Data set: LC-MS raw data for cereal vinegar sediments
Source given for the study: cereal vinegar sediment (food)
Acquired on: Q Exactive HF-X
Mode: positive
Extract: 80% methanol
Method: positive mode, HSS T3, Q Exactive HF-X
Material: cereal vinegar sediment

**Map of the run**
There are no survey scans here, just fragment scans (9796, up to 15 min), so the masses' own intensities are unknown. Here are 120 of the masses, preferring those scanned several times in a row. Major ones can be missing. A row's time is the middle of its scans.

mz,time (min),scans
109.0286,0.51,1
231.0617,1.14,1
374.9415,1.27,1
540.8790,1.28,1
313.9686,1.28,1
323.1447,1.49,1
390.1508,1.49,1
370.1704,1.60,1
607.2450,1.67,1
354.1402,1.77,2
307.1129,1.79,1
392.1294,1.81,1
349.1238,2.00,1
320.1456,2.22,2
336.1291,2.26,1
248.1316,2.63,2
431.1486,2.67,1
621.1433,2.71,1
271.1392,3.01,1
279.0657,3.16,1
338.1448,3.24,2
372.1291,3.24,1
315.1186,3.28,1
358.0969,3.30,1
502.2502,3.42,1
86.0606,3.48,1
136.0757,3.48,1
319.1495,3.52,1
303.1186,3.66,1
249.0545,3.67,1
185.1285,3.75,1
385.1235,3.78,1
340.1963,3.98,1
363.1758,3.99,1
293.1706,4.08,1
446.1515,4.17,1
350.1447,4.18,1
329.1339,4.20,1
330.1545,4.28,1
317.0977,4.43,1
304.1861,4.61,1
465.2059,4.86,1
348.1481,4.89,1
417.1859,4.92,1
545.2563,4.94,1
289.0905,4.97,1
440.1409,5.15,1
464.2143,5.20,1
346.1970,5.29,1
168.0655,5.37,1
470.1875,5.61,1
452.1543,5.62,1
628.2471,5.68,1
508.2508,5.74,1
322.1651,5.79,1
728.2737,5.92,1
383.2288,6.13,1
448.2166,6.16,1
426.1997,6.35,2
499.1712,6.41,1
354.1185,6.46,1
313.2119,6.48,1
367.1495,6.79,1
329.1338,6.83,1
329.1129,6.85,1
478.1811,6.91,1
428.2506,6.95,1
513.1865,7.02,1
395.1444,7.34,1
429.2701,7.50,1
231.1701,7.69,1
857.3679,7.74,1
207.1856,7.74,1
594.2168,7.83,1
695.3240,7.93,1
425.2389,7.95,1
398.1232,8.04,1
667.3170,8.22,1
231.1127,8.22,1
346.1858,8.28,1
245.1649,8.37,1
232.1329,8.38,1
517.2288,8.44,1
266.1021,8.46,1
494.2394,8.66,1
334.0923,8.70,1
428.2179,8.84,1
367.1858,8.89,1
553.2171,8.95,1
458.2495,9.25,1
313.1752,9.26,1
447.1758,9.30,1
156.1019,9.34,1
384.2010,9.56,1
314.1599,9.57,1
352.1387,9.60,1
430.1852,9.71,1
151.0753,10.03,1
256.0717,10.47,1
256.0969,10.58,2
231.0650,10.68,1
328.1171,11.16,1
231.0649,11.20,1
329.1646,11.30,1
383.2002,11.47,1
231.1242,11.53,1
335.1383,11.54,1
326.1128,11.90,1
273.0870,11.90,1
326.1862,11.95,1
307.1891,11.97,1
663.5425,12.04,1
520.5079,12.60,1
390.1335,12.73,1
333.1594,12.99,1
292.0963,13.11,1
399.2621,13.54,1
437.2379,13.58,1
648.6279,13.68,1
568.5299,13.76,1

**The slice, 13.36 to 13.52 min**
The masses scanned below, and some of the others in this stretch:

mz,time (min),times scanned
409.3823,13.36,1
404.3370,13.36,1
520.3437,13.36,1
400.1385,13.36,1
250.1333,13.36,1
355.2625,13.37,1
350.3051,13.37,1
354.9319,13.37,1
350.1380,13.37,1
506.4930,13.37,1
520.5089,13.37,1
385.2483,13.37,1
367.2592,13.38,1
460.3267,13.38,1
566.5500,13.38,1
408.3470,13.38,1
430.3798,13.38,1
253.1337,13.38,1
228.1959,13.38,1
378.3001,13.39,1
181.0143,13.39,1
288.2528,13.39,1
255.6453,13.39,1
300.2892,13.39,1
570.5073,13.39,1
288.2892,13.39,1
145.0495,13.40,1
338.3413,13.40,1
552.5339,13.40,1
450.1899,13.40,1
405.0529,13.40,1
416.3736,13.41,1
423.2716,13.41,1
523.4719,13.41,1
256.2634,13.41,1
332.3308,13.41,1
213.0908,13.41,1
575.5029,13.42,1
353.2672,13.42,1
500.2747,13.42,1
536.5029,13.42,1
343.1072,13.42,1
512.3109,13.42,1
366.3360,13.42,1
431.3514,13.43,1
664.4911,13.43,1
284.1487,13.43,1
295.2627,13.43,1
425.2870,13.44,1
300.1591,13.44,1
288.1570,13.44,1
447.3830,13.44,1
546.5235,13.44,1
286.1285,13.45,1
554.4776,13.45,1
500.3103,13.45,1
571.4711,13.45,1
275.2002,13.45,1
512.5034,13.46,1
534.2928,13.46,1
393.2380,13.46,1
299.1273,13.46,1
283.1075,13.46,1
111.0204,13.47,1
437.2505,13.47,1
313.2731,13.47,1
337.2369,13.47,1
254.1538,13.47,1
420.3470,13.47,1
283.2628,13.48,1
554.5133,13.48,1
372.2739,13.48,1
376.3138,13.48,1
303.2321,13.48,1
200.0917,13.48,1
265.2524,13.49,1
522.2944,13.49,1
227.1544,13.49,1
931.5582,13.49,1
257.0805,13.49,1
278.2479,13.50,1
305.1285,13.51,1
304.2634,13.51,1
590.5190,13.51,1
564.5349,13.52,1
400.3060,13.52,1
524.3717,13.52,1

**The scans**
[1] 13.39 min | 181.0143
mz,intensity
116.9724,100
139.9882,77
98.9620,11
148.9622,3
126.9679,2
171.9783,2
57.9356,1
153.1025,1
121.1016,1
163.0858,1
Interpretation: Reads as inorganic or metal-containing ion. Estimated probability 0.80.

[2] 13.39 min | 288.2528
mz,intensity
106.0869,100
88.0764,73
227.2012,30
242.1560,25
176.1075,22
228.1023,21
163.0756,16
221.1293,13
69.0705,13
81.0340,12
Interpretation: [M+H]+ of C16H33NO3; probably Lauryl diethanolamide, CCCCCCCCCCCC(=O)N(CCO)CCO or a near isomer. Estimated probability 0.77.
Annotated peaks: 69.0705 C5H9+; 81.0340 C5H5O+; 88.0764 C4H10NO+; 106.0869 C4H12NO2+; 227.2012 C14H27O2+

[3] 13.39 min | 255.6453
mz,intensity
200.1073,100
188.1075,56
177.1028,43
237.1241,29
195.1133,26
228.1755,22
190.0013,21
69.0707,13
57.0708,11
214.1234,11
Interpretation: No formula scored well. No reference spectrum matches.

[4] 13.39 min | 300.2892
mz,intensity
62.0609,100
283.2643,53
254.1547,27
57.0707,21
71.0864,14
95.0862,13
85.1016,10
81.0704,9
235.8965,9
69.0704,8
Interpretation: Fragments are those of a N-acylethanolamine. Mass fits NAE 16:0, C18H37NO2, as [M+H]+.
Annotated peaks: 57.0707 C4H9+; 62.0609 C2H8NO+; 69.0704 C5H9+; 71.0864 C5H11+; 81.0704 C6H9+; 85.1016 C6H13+; 95.0862 C7H11+; 283.2643 C18H35O2+

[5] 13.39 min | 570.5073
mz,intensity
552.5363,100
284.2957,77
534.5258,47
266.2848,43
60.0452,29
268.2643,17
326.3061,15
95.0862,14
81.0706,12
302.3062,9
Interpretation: Best ion formula, uncertain: C34H68NO5+. This spectrum alone may not be enough to confirm it. Estimated probability 0.65.
Annotated peaks: 60.0452 C2H6NO+; 81.0706 C6H9+; 95.0862 C7H11+; 266.2848 C18H36N+; 268.2643 C17H34NO+; 284.2957 C18H38NO+; 302.3062 C18H40NO2+; 326.3061 C20H40NO2+

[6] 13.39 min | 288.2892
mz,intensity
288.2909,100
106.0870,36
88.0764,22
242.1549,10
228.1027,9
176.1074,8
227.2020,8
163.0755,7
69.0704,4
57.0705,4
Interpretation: Composition C17H38NO2+; not identified further. Estimated probability 0.99.
Ranked candidates for C17H34O2 [M+NH4]+: 0.29 Methyl hexadecanoate, CCCCCCCCCCCCCCCC(=O)OC; 0.12 FA 17:0, CCCCCCCCCCCCCCCCC(=O)O; 0.59 not listed
Annotated peaks: 57.0705 C4H9+; 69.0704 C5H9+; 88.0764 C4H10NO+; 106.0870 C4H12NO2+; 288.2909 C17H38NO2+ (precursor)

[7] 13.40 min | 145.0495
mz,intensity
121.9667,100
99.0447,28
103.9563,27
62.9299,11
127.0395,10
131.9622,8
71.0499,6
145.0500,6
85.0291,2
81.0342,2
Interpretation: Composition C6H9O4+; not identified further. Much of the strong signal is not assigned to this ion.

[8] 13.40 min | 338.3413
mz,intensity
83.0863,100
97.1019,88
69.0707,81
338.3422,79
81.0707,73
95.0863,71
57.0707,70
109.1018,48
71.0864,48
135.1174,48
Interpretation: FA 22:1 amide, C22H43NO, [M+H]+ (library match).
Annotated peaks: 57.0707 C4H9+; 69.0707 C5H9+; 71.0864 C5H11+; 81.0707 C6H9+; 83.0863 C6H11+; 95.0863 C7H11+; 97.1019 C7H13+; 109.1018 C8H13+; 135.1174 C10H15+; 338.3422 C22H44NO+ (precursor)

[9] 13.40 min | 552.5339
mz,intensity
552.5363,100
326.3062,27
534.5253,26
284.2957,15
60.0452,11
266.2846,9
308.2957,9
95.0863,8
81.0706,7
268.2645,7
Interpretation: Composition C35H70NO3+; not identified further. Estimated probability 1.00.
Annotated peaks: 60.0452 C2H6NO+; 81.0706 C6H9+; 95.0863 C7H11+; 266.2846 C18H36N+; 268.2645 C17H34NO+; 284.2957 C18H38NO+; 308.2957 C20H38NO+; 326.3062 C20H40NO2+; 534.5253 C35H68NO2+; 552.5363 C35H70NO3+ (precursor)

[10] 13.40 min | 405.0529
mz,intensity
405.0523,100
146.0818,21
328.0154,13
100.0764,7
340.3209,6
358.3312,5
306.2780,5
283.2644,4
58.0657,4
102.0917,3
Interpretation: Fragments with one fitting formula: 146.0818 C6H12NO3+, 102.0917 C5H12NO+, 100.0764 C5H10NO+, 58.0657 C3H8N+. Formula candidates: C13H17N4O7S2+ 0.10. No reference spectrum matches.

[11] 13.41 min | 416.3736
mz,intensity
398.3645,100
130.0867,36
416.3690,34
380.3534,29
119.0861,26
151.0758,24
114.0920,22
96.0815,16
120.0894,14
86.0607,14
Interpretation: Likely the lipid Cer 24:0;O3 (C24H49NO4, [M+H]+). Estimated probability 0.76.
Annotated peaks: 86.0607 C4H8NO+; 96.0815 C6H10N+; 114.0920 C6H12NO+; 119.0861 C9H11+; 130.0867 C6H12NO2+; 151.0758 C9H11O2+; 380.3534 C24H46NO2+; 398.3645 C24H48NO3+

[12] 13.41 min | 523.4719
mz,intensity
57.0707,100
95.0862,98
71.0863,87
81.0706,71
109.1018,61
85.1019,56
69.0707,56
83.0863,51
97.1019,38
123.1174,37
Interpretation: Composition C33H63O4+; not identified further. Estimated probability 1.00.
Annotated peaks: 57.0707 C4H9+; 69.0707 C5H9+; 71.0863 C5H11+; 81.0706 C6H9+; 83.0863 C6H11+; 85.1019 C6H13+; 95.0862 C7H11+; 97.1019 C7H13+; 109.1018 C8H13+; 123.1174 C9H15+

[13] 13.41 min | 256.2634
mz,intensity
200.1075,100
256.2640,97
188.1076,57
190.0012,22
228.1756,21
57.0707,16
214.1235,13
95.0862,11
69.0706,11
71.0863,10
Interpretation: Best ion formula, uncertain: C16H34NO+. Another ion of the same compound would help confirm this.

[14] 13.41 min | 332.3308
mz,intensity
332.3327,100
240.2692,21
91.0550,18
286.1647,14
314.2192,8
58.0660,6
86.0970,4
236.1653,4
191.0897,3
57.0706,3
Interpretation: [M]+ of C23H42N; probably Benzyl-dimethyl-tetradecylammonium, CCCCCCCCCCCCCC[N+](C)(C)Cc1ccccc1 or a near isomer. Estimated probability 0.87.
Ranked candidates for C23H42N [M]+: 0.10 Benzyl-dimethyl-tetradecylammonium, CCCCCCCCCCCCCC[N+](C)(C)Cc1ccccc1; 0.90 not listed
Annotated peaks: 57.0706 C4H9+; 58.0660 C3H8N+; 86.0970 C5H12N+; 91.0550 C7H7+; 240.2692 C16H34N+; 332.3327 C23H42N+ (precursor)

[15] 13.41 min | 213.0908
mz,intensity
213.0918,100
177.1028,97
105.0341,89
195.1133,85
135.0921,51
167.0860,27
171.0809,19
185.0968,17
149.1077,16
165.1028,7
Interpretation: Best ion formula, uncertain: C14H13O2+.

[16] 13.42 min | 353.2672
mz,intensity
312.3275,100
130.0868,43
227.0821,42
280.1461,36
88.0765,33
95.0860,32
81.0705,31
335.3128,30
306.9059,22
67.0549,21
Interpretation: Best ion formula, uncertain: C21H37O4+. This spectrum alone may not be enough to confirm it.

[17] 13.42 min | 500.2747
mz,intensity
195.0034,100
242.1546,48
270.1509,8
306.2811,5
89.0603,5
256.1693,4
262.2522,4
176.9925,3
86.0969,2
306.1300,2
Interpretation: Ion C23H44NNaO7P+, likely [M+Na]+ of C23H44NO7P; structure open. Estimated probability 0.84. Class: Glycerophospholipids. A better scan would help confirm this.
Ranked candidates for C23H44NO7P [M+Na]+: 0.19 GP-NAE 18:2, CCCCCC=CCC=CCCCCCCCC(=O)NCCOP(=O)(O)OCC(O)CO; 0.81 not listed
Annotated peaks: 89.0603 C4H9O2+; 195.0034 C3H9NaO6P+; 242.1546 C16H20NO+; 270.1509 C17H20NO2+; 306.2811 C20H36NO+

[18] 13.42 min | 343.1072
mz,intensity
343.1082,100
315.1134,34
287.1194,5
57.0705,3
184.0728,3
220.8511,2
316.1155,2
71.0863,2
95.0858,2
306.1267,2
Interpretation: Neutral losses: CO to 315.1134. Fragments with one fitting formula: 95.0858 C7H11+, 71.0863 C5H11+, 57.0705 C4H9+. Formula candidates: C12H25O7P2+ 0.39; C21H15N2O3+ 0.25; C13H19N4O5S+ 0.10. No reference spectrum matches.

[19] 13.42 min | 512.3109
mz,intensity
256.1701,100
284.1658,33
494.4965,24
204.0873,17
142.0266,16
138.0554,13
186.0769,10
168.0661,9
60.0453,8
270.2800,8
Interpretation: Fragments with one fitting formula: 168.0661 C8H10NO3+, 138.0554 C7H8NO2+. No formula scored well. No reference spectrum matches.

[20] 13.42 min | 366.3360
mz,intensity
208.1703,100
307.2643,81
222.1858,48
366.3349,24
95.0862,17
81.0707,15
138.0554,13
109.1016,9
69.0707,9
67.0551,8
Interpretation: Composition C23H44NO2+; not identified further. Estimated probability 1.00.
Annotated peaks: 67.0551 C5H7+; 69.0707 C5H9+; 81.0707 C6H9+; 95.0862 C7H11+; 109.1016 C8H13+; 208.1703 C13H22NO+; 222.1858 C14H24NO+; 307.2643 C20H35O2+; 366.3349 C23H44NO2+ (precursor)

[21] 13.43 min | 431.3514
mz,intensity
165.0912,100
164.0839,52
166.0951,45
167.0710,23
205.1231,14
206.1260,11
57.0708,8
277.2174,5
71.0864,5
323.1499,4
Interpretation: Composition C28H47O3+; not identified further. A better scan would help confirm this. Estimated probability 0.92.
Ranked candidates for C28H46O3 [M+H]+: 0.21 CC(=CCC1=C(O)C(C)=C(C)C(=O)C1=O)CCCC(C)CCCC(C)CCCC(C)C; 0.15 CC1=C(C)C2=C(CCC(C)(CCCC(C)CCCC(C)CCCC(C)C)O2)C(=O)C1=O; 0.64 not listed
Annotated peaks: 57.0708 C4H9+; 71.0864 C5H11+; 164.0839 C10H12O2+•; 165.0912 C10H13O2+; 167.0710 C9H11O3+; 205.1231 C13H17O2+; 277.2174 C18H29O2+

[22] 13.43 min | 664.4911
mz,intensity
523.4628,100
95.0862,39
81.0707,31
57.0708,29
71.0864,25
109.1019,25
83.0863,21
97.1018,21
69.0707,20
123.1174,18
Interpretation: Likely the lipid PE 30:0 (C35H70NO8P, [M+H]+). Estimated probability 0.74.
Annotated peaks: 57.0708 C4H9+; 69.0707 C5H9+; 71.0864 C5H11+; 81.0707 C6H9+; 83.0863 C6H11+; 95.0862 C7H11+; 97.1018 C7H13+; 109.1019 C8H13+; 123.1174 C9H15+

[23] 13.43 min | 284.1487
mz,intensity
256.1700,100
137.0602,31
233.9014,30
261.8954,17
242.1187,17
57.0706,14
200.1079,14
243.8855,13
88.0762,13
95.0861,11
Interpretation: Best ion formula, uncertain: C14H22NO5+.

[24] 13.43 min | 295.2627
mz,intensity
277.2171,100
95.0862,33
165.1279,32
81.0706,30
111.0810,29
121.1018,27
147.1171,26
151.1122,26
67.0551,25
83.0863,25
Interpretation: Composition C19H35O2+; not identified further. Estimated probability 1.00.
Annotated peaks: 67.0551 C5H7+; 81.0706 C6H9+; 83.0863 C6H11+; 95.0862 C7H11+; 111.0810 C7H11O+; 121.1018 C9H13+; 147.1171 C11H15+; 151.1122 C10H15O+; 165.1279 C11H17O+

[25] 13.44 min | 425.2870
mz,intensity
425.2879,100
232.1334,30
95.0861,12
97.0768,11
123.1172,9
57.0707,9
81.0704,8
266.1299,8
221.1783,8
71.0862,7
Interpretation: Best ion formula, uncertain: C22H42NaO6+. Another ion of the same compound would help confirm this.

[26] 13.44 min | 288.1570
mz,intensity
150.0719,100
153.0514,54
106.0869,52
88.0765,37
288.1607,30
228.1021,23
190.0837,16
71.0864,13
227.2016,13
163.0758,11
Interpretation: Fragments with one fitting formula: 106.0869 C4H12NO2+, 88.0765 C4H10NO+, 71.0864 C5H11+. No formula scored well. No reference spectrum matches.

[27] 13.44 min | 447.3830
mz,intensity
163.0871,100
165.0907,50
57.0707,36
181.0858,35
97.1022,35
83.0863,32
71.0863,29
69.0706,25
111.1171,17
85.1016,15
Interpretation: Composition C29H51O3+; not identified further. Estimated probability 0.98.
Ranked candidates for C29H50O3 [M+H]+: 0.23 Tocopherylquinone, CC1=C(C)C(=O)C(CCC(C)(O)CCCC(C)CCCC(C)CCCC(C)C)=C(C)C1=O; 0.11 13-hydroxy-alpha-tocopherol, Cc1c(C)c2c(c(C)c1O)CCC(C)(CCCC(C)CCCC(C)CCCC(C)CO)O2; 0.06 Cc1c(C)c2c(c(C)c1OO)CCC(C)(CCCC(C)CCCC(C)CCCC(C)C)O2; 0.60 not listed
Annotated peaks: 57.0707 C4H9+; 69.0706 C5H9+; 71.0863 C5H11+; 83.0863 C6H11+; 85.1016 C6H13+; 97.1022 C7H13+; 111.1171 C8H15+; 181.0858 C10H13O3+

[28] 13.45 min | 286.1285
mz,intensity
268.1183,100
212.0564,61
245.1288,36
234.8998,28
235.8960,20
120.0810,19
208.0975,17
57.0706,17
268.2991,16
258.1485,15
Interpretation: Neutral losses: H2O to 268.1183. Fragments with one fitting formula: 120.0810 C8H10N+, 57.0706 C4H9+. Often a marker: 120.0810 (phenylalanine immonium); isomers are possible. No formula scored well. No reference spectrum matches.

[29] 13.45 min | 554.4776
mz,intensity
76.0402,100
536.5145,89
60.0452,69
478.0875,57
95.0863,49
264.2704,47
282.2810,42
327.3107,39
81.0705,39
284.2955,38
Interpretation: Best ion formula, uncertain: C33H64NO5+. This spectrum alone may not be enough to confirm it. Estimated probability 0.75.
Ranked candidates for C33H63NO5 [M+H]+: 0.07 Topostin B-553, CCCCCCCCCCCCCC(CC(=O)NCC(=O)O)OC(=O)CCCCCCCCCCCC(C)C; 0.06 CC(C)CCCCCCCCCCCC(=O)OC(CCCCCCCCCCC(C)C)CC(=O)NCC(=O)O; 0.03 NAGly 15:0/16:0, CCCCCCCCCCCCCCC(=O)OC(CCCCCCCC)CCCCCCC(=O)NCC(=O)O; 0.84 not listed
Annotated peaks: 60.0452 C2H6NO+; 76.0402 C2H6NO2+; 81.0705 C6H9+; 95.0863 C7H11+; 264.2704 C18H34N+; 282.2810 C18H36NO+; 284.2955 C18H38NO+

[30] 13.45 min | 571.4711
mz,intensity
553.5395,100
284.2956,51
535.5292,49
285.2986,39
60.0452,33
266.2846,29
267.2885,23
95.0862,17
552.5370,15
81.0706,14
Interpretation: Fragments with one fitting formula: 95.0862 C7H11+, 81.0706 C6H9+, 60.0452 C2H6NO+. No formula scored well. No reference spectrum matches.

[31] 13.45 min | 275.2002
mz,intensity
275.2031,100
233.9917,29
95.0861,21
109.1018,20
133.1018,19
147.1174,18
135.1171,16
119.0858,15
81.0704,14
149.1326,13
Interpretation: Composition C18H27O2+; not identified further. Estimated probability 1.00.
Annotated peaks: 81.0704 C6H9+; 95.0861 C7H11+; 109.1018 C8H13+; 119.0858 C9H11+; 133.1018 C10H13+; 135.1171 C10H15+; 147.1174 C11H15+; 149.1326 C11H17+; 275.2031 C18H27O2+ (precursor)

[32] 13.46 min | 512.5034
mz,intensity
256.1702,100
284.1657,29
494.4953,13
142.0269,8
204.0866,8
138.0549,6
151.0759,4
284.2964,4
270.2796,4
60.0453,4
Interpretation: Composition C32H66NO3+; not identified further.

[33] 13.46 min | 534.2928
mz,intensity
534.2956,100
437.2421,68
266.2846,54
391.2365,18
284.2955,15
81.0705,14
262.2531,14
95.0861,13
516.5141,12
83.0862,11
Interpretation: Fragments with one fitting formula: 95.0861 C7H11+, 83.0862 C6H11+, 81.0705 C6H9+. No formula scored well. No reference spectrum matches.

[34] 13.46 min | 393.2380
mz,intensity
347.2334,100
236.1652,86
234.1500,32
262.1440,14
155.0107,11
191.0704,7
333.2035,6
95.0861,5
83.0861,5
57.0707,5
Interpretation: Best ion formula, uncertain: C21H33N2O5+. Estimated probability 0.77.
Annotated peaks: 57.0707 C4H9+; 83.0861 C6H11+; 95.0861 C7H11+; 191.0704 C11H11O3+; 234.1500 C14H20NO2+; 236.1652 C14H22NO2+; 262.1440 C15H20NO3+; 347.2334 C20H31N2O3+

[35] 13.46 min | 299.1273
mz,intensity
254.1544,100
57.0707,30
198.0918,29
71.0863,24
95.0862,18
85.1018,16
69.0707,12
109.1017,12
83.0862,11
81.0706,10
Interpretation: Best ion formula, uncertain: C18H19O4+. Estimated probability 0.72.
Annotated peaks: 57.0707 C4H9+; 69.0707 C5H9+; 71.0863 C5H11+; 81.0706 C6H9+; 83.0862 C6H11+; 85.1018 C6H13+; 95.0862 C7H11+; 109.1017 C8H13+

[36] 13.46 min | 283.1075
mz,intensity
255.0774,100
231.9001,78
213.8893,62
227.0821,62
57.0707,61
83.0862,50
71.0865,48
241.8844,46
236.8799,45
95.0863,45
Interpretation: Best ion formula, uncertain: C16H15N2O3+. This spectrum alone may not be enough to confirm it.

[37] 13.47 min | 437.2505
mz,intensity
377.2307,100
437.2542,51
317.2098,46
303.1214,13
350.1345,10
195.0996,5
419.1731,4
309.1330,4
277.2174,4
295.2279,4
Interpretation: Ion C22H38NaO7+, likely [M+Na]+ of C22H38O7; structure open. Estimated probability 0.94.
Annotated peaks: 195.0996 C9H16NaO3+; 277.2174 C18H29O2+; 309.1330 C14H22NaO6+; 317.2098 C18H30NaO3+; 377.2307 C20H34NaO5+; 437.2542 C22H38NaO7+ (precursor)

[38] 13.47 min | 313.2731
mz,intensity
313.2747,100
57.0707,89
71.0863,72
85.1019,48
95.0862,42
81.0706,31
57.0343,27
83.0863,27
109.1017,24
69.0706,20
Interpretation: Composition C19H37O3+; not identified further. Estimated probability 1.00.
Annotated peaks: 57.0343 C3H5O+; 57.0707 C4H9+; 69.0706 C5H9+; 71.0863 C5H11+; 81.0706 C6H9+; 83.0863 C6H11+; 85.1019 C6H13+; 95.0862 C7H11+; 109.1017 C8H13+; 313.2747 C19H37O3+ (precursor)

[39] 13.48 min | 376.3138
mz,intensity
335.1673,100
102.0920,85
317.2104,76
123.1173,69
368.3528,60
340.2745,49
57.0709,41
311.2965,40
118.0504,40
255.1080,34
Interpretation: Fragments with one fitting formula: 123.1173 C9H15+, 118.0504 C4H8NO3+, 102.0920 C5H12NO+. No formula scored well. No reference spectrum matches.

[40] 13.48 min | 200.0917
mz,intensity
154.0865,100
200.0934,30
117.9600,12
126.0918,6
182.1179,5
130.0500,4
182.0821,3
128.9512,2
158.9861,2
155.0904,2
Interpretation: Composition C9H14NO4+; not identified further. Estimated probability 1.00.
Annotated peaks: 126.0918 C7H12NO+; 154.0865 C8H12NO2+; 200.0934 C9H14NO4+ (precursor)

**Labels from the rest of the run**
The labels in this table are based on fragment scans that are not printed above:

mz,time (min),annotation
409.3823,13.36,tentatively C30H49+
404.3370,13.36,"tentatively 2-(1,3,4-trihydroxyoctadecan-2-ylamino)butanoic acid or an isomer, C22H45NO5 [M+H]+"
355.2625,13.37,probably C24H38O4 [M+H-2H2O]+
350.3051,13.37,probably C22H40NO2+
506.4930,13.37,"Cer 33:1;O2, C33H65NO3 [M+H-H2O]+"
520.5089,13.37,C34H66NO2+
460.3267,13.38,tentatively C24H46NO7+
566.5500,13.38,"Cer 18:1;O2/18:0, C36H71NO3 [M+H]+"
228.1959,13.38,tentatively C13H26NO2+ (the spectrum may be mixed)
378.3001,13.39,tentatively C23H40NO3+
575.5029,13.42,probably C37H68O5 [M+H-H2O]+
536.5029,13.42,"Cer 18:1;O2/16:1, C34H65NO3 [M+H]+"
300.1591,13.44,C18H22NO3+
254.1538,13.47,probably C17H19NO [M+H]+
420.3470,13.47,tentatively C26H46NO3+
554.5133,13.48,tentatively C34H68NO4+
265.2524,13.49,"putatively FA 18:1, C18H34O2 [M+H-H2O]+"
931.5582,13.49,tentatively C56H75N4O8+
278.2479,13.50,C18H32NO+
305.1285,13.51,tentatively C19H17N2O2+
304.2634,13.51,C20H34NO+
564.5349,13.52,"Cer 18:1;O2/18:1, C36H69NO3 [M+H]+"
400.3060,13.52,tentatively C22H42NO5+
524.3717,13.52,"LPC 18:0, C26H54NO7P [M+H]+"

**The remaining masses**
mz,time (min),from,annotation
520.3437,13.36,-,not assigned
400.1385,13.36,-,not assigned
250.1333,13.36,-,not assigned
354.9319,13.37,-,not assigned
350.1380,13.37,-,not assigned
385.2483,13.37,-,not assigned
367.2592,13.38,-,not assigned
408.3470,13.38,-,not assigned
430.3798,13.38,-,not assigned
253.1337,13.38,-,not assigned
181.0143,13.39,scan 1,probably an inorganic or metal-containing ion
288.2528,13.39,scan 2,"likely Lauryl diethanolamide or an isomer, C16H33NO3 [M+H]+, usually a lab contaminant"
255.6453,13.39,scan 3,not assigned
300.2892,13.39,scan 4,"NAE 16:0, C18H37NO2 [M+H]+"
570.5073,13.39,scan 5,tentatively C34H68NO5+
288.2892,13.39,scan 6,C17H38NO2+
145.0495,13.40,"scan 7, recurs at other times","probably C6H9O4+ (the spectrum may be mixed) (perhaps background, or a peak's tail)"
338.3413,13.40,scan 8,"putatively FA 22:1 amide, C22H43NO [M+H]+, usually a lab contaminant"
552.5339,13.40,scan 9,C35H70NO3+
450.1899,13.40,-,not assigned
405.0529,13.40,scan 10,not assigned
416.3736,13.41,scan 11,"likely Cer 24:0;O3, C24H49NO4 [M+H]+"
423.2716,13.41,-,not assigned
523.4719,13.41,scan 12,C33H63O4+
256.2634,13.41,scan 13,tentatively C16H34NO+
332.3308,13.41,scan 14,"likely Benzyl-dimethyl-tetradecylammonium or an isomer, C23H42N [M]+, usually a lab contaminant"
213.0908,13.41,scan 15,tentatively C14H13O2+
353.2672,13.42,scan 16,tentatively C21H37O4+
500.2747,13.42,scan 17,probably C23H44NO7P [M+Na]+
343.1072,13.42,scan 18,not assigned
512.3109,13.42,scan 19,not assigned
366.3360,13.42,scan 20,C23H44NO2+
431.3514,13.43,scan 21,probably C28H47O3+
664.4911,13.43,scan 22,"likely PE 30:0, C35H70NO8P [M+H]+"
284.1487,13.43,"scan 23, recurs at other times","tentatively C14H22NO5+ (perhaps background, or a peak's tail)"
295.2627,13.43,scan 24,C19H35O2+
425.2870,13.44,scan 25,tentatively C22H42NaO6+
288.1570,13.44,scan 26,not assigned
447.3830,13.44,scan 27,C29H51O3+
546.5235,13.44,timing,probably [M+H-H2O]+ of the molecule that gives 564.5349 (Cer 18:1;O2/18:1)
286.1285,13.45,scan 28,not assigned
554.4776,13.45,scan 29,tentatively C33H64NO5+
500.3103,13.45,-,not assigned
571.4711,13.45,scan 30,not assigned
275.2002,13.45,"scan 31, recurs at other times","C18H27O2+ (perhaps background, or a peak's tail)"
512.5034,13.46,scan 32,probably C32H66NO3+
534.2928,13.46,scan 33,not assigned
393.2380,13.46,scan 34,tentatively C21H33N2O5+
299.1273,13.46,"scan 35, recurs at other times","tentatively C18H19O4+ (perhaps background, or a peak's tail)"
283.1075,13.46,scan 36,tentatively C16H15N2O3+
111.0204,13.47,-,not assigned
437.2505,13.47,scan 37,probably C22H38O7 [M+Na]+
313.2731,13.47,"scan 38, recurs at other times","C19H37O3+ (perhaps background, or a peak's tail)"
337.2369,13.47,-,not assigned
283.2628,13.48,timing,probably [M+H]+ of the molecule that gives 265.2524 (putatively FA 18:1)
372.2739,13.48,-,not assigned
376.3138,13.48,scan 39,not assigned
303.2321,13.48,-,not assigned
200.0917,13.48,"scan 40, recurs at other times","C9H14NO4+ (perhaps background, or a peak's tail)"
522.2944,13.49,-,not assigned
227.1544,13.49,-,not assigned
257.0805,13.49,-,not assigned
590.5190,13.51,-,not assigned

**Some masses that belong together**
- At 13.49 min, 2 masses probably come from one molecule, putatively FA 18:1 (C18H34O2): 265.2524 [M+H-H2O]+ and 283.2628 [M+H]+.
- At 13.52 min, 2 masses probably come from one molecule, Cer 18:1;O2/18:1 (C36H69NO3): 564.5349 [M+H]+ and 546.5235 [M+H-H2O]+.